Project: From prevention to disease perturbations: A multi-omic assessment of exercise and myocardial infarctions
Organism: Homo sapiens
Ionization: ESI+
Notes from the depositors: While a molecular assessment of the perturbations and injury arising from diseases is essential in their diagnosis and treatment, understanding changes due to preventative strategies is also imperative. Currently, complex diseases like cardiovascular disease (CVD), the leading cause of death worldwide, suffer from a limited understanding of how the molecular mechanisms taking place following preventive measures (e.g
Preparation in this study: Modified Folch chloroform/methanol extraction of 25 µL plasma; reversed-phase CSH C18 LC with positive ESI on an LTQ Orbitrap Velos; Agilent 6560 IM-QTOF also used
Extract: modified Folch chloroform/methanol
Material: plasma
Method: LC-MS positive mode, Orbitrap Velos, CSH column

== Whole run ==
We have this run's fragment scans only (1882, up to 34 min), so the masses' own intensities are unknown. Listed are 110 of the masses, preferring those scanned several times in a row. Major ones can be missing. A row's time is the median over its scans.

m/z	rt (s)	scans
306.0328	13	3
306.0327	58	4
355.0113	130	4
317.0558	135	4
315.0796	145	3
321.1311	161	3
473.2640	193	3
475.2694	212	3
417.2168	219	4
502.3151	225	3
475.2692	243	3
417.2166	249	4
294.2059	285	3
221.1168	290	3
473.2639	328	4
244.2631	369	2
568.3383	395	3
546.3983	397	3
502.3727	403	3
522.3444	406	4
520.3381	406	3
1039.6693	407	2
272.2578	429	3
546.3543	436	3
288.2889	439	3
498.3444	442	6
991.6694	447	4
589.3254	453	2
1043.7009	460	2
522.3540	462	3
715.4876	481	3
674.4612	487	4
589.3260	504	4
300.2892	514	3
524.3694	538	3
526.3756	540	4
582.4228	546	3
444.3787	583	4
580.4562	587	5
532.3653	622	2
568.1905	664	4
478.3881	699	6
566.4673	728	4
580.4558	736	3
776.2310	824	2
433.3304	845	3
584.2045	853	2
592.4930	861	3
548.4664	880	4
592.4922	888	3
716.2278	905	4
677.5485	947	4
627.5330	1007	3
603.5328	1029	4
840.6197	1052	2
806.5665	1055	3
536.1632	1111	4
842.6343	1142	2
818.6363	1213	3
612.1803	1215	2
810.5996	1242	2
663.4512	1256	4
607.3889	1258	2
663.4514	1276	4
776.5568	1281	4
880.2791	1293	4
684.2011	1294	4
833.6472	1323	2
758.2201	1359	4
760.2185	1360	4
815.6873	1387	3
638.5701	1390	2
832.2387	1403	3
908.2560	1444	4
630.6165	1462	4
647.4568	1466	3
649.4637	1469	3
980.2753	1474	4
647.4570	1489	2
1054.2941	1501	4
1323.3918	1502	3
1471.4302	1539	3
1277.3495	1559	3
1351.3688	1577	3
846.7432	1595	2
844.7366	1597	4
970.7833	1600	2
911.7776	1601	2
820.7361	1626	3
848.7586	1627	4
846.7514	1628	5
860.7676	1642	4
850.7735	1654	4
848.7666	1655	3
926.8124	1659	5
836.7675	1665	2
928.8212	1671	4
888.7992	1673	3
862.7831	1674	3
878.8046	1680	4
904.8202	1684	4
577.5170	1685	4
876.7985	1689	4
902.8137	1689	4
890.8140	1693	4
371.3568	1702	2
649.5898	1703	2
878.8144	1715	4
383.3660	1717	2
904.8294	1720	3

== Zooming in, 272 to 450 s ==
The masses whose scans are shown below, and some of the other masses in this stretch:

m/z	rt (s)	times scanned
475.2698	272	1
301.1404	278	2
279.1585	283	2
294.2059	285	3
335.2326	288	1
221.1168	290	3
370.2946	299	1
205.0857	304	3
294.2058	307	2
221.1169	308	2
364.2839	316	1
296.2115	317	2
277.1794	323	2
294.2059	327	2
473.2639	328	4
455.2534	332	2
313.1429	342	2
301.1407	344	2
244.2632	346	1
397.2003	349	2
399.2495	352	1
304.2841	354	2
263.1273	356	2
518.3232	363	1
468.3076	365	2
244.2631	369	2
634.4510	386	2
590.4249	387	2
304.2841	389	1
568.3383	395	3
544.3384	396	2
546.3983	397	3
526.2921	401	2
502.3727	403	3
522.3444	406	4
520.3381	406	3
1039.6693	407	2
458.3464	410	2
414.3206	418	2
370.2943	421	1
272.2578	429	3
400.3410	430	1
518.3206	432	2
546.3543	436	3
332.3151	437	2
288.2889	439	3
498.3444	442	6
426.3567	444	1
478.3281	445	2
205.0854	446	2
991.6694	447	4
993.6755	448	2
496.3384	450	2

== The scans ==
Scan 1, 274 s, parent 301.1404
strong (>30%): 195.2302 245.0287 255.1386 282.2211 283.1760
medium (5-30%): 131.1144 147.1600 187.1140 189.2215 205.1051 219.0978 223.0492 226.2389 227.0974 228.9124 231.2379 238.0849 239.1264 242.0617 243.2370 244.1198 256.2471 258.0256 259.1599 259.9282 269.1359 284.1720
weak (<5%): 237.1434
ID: Best ion formula, uncertain: C16H22NaO4+. A better scan would help confirm this.

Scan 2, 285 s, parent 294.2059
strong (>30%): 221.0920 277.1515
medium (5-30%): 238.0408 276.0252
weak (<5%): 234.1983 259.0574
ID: Composition C17H28NO3+; not identified further. A better scan would help confirm this. Some main peaks are unassigned, so the spectrum may be mixed.

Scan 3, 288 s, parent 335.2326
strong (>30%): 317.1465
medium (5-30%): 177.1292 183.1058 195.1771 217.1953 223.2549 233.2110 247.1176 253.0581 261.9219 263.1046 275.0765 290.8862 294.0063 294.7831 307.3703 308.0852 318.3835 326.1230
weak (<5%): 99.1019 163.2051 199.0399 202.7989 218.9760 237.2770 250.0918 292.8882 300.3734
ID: Best ion formula, uncertain: C19H31N2O3+. A better scan would help confirm this. Some main peaks are unassigned, so the spectrum may be mixed.

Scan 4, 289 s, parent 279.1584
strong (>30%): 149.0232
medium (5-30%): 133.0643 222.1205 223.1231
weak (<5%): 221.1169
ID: C16H23O4+; most likely C16H22O4 as [M+H]+. No structure assigned. (p = 0.87). Class: Benzene and substituted derivatives.
Ranked candidates for C16H22O4 [M+H]+: Diisobutyl phthalate, CC(C)COC(=O)c1ccccc1C(=O)OCC(C)C, p=0.29 | Dibutyl phthalate, CCCCOC(=O)c1ccccc1C(=O)OCCCC, p=0.08 | Octyl hydrogen phthalate, CCCCCCCCOC(=O)c1ccccc1C(=O)O, p=0.06 | MEHP, CCCCC(CC)COC(=O)c1ccccc1C(=O)O, p=0.05 | other, p=0.52
Annotated peaks: m/z 133.0643 C9H9O+ | m/z 149.0232 C8H5O3+

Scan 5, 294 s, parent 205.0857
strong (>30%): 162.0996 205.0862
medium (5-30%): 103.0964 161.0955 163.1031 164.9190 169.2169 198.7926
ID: Best ion formula, uncertain: C12H13O3+. A better scan would help confirm this.

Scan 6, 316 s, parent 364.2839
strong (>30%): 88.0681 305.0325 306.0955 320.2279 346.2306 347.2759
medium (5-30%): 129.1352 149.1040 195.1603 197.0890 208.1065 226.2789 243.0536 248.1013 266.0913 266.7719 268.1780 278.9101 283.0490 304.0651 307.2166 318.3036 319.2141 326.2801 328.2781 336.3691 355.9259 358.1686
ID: Best ion formula, uncertain: C22H38NO3+. Some main peaks are unassigned, so the spectrum may be mixed.

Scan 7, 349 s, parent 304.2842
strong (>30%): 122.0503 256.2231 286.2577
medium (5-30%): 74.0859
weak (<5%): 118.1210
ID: Best ion formula, uncertain: C17H38NO3+. A better scan would help confirm this. Some main peaks are unassigned, so the spectrum may be mixed.

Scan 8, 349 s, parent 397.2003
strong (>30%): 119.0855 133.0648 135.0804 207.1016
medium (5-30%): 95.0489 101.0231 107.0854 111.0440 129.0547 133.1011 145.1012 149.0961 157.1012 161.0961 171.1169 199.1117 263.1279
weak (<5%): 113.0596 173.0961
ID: Best ion formula, uncertain: C24H29O5+. (p = 0.58).
Ranked candidates for C24H30O6 [M+H-H2O]+: Dimethyldibenzylidene sorbitol, Cc1ccc(C2OC3COC(c4ccc(C)c(C)c4)OC3C(C(O)CO)O2)cc1C, p=0.10 | Cc1cc(C)cc(C2OC3COC(c4cc(C)cc(C)c4)OC3C(C(O)CO)O2)c1, p=0.03 | other, p=0.87
Annotated peaks: m/z 95.0489 C6H7O+ | m/z 101.0231 C4H5O3+ | m/z 107.0854 C8H11+ | m/z 111.0440 C6H7O2+ | m/z 113.0596 C6H9O2+ | m/z 119.0855 C9H11+ | m/z 129.0547 C6H9O3+ | m/z 133.0648 C9H9O+ | m/z 133.1011 C10H13+ | m/z 135.0804 C9H11O+ | m/z 145.1012 C11H13+ | m/z 149.0961 C10H13O+ | m/z 157.1012 C12H13+ | m/z 161.0961 C11H13O+ | m/z 171.1169 C13H15+ | m/z 199.1117 C14H15O+ | m/z 207.1016 C12H15O3+ | m/z 263.1279 C15H19O4+

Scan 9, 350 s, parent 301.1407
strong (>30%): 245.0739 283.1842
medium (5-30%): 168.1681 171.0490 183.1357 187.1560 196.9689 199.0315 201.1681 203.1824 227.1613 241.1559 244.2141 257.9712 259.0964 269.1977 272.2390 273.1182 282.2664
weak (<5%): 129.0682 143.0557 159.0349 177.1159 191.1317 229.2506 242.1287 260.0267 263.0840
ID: Best ion formula, uncertain: C16H22NaO4+. A better scan would help confirm this.

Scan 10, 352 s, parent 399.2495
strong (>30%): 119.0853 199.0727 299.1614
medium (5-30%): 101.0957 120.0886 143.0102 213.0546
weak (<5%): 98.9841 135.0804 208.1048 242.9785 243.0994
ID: Likely Tri(butoxyethyl)phosphate, CCCCOCCOP(=O)(OCCOCCCC)OCCOCCCC (C18H39O7P, [M+H]+). (p = 0.87).
Ranked candidates for C18H39O7P [M+H]+: Tri(butoxyethyl)phosphate, CCCCOCCOP(=O)(OCCOCCCC)OCCOCCCC, p=0.87 | other, p=0.13
Annotated peaks: m/z 101.0957 C6H13O+ (*CCOCCCC) | m/z 119.0853 C9H11+ | m/z 135.0804 C9H11O+ | m/z 143.0102 C2H8O5P+ | m/z 199.0727 C6H16O5P+ | m/z 243.0994 C8H20O6P+ | m/z 299.1614 C12H28O6P+ (*OP(=O)(OCCOCCCC)OCCOCCCC)

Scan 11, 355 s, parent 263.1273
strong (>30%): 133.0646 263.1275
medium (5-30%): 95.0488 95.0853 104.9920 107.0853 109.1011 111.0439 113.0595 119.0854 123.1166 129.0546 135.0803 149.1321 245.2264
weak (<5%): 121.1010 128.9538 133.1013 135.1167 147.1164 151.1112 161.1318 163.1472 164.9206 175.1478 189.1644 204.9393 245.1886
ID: Best ion formula, uncertain: C15H19O4+. (p = 0.90).
Annotated peaks: m/z 95.0488 C6H7O+ | m/z 95.0853 C7H11+ | m/z 107.0853 C8H11+ | m/z 109.1011 C8H13+ | m/z 111.0439 C6H7O2+ | m/z 113.0595 C6H9O2+ | m/z 119.0854 C9H11+ | m/z 121.1010 C9H13+ | m/z 123.1166 C9H15+ | m/z 129.0546 C6H9O3+ | m/z 133.0646 C9H9O+ | m/z 133.1013 C10H13+ | m/z 135.0803 C9H11O+ | m/z 135.1167 C10H15+ | m/z 147.1164 C11H15+ | m/z 149.1321 C11H17+ | m/z 151.1112 C10H15O+ | m/z 161.1318 C12H17+ | m/z 163.1472 C12H19+ (C3O4 lost) | m/z 175.1478 C13H19+ (C2O4 lost) | m/z 263.1275 C15H19O4+ (precursor)

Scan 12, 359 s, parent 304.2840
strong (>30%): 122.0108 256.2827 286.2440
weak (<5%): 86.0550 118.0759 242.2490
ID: Best ion formula, uncertain: C17H38NO3+. A better scan would help confirm this.

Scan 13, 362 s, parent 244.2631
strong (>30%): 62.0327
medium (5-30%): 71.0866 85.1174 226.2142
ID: Best ion formula, uncertain: C15H34NO+. Some main peaks are unassigned, so the spectrum may be mixed.

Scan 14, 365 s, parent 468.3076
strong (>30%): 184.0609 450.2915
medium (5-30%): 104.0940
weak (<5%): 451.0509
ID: Composition C22H47NO7P+; not identified further. A better scan would help confirm this.

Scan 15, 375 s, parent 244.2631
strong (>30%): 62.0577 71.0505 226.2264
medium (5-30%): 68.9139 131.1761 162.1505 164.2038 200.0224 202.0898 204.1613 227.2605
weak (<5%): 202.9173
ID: Best ion formula, uncertain: C15H34NO+. A better scan would help confirm this. Some main peaks are unassigned, so the spectrum may be mixed.

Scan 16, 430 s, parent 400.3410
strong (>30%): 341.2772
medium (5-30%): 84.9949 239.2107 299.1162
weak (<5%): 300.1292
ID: Best ion formula, uncertain: C23H46NO4+. Some main peaks are unassigned, so the spectrum may be mixed.

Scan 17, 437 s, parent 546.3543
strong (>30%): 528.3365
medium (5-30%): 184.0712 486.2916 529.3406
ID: Composition C28H53NO7P+; not identified further.

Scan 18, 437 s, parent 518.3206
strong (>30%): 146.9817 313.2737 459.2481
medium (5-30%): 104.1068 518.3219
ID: Probably LPC 16:0, C24H50NO7P, as [M+Na]+. (p = 0.79).
Annotated peaks: m/z 104.1068 C5H14NO+ | m/z 146.9817 C2H5NaO4P+ | m/z 313.2737 C19H37O3+ | m/z 459.2481 C21H41NaO7P+ (C3H9N lost) | m/z 518.3219 C24H50NNaO7P+ (precursor)

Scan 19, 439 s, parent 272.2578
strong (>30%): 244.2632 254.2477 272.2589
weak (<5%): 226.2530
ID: C16H34NO2+; most likely C16H33NO2 as [M+H]+. No structure assigned. (p = 0.84).
Annotated peaks: m/z 244.2632 C15H34NO+ (CO lost) | m/z 254.2477 C16H32NO+ (H2O lost) | m/z 272.2589 C16H34NO2+ (precursor)

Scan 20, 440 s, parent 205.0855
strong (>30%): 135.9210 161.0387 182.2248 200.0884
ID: Best ion formula, uncertain: C12H13O3+.

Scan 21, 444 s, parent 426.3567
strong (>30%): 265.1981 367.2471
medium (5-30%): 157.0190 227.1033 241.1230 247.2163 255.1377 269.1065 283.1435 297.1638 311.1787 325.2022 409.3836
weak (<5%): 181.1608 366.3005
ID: Composition C25H48NO4+; not identified further. A better scan would help confirm this. Some main peaks are unassigned, so the spectrum may be mixed.

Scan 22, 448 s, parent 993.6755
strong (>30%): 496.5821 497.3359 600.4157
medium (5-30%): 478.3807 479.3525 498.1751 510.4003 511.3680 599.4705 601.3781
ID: Composition C48H101N2O14P2+; not identified further. The selected precursor is its M+2 isotope peak.

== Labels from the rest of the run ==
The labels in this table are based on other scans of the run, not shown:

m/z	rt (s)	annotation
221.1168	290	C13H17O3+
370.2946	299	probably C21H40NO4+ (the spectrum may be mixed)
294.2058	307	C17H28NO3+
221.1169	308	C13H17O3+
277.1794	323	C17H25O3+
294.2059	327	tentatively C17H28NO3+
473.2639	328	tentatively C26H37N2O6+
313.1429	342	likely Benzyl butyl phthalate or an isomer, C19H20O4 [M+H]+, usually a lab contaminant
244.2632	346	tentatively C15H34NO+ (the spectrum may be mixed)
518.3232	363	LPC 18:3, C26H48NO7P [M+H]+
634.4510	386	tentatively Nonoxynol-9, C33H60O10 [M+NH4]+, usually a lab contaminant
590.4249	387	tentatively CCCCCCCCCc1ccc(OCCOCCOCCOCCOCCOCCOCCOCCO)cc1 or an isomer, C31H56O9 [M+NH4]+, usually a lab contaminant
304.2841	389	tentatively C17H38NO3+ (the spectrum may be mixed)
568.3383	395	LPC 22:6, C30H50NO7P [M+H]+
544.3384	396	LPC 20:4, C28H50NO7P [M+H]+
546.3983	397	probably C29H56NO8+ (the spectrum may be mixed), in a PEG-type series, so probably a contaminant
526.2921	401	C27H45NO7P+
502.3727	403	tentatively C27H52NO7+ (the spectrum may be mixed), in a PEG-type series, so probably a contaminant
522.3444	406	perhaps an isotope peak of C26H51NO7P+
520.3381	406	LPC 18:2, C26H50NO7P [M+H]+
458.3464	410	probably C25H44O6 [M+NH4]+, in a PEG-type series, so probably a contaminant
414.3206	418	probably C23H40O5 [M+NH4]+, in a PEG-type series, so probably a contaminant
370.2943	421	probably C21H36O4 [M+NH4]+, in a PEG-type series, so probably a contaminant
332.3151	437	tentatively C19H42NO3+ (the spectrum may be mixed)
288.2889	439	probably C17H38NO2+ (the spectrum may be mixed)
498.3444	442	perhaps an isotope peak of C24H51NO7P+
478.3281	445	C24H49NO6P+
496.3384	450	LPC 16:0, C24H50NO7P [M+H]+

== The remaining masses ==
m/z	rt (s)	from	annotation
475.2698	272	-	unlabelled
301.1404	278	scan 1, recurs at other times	tentatively C16H22NaO4+ (perhaps background, or a peak's tail)
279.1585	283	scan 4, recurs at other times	probably C16H22O4 [M+H]+ (perhaps background, or a peak's tail)
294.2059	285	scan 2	probably C17H28NO3+ (the spectrum may be mixed)
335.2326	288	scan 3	tentatively C19H31N2O3+ (the spectrum may be mixed)
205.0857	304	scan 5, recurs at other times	tentatively C12H13O3+ (perhaps background, or a peak's tail)
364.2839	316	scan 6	tentatively C22H38NO3+ (the spectrum may be mixed)
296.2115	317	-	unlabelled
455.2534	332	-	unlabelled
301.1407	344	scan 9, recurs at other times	tentatively C16H22NaO4+ (perhaps background, or a peak's tail)
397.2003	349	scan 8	tentatively C24H29O5+
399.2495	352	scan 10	likely Tri(butoxyethyl)phosphate, C18H39O7P [M+H]+, usually a lab contaminant
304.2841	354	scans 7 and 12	tentatively C17H38NO3+ (the spectrum may be mixed)
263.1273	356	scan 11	tentatively C15H19O4+
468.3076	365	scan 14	probably C22H47NO7P+
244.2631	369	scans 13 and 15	tentatively C15H34NO+ (the spectrum may be mixed)
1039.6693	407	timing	probably [2M+H]+ of the molecule that gives 520.3381 (LPC 18:2)
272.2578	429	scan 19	probably C16H33NO2 [M+H]+
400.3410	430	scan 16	tentatively C23H46NO4+ (the spectrum may be mixed)
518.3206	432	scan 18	likely LPC 16:0, C24H50NO7P [M+Na]+
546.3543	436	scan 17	probably C28H53NO7P+
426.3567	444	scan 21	probably C25H48NO4+ (the spectrum may be mixed)
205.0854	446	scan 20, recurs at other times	tentatively C12H13O3+ (perhaps background, or a peak's tail)
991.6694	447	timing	probably [2M+H]+ of the molecule that gives 496.3384 (LPC 16:0)
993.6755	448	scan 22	perhaps an isotope peak of C48H101N2O14P2+

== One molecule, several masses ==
- At 406 s, 2 masses probably come from one molecule, LPC 18:2 (C26H50NO7P): 520.3381 [M+H]+ and 1039.6693 [2M+H]+.
- At 450 s, 2 masses probably come from one molecule, LPC 16:0 (C24H50NO7P): 496.3384 [M+H]+ and 991.6694 [2M+H]+.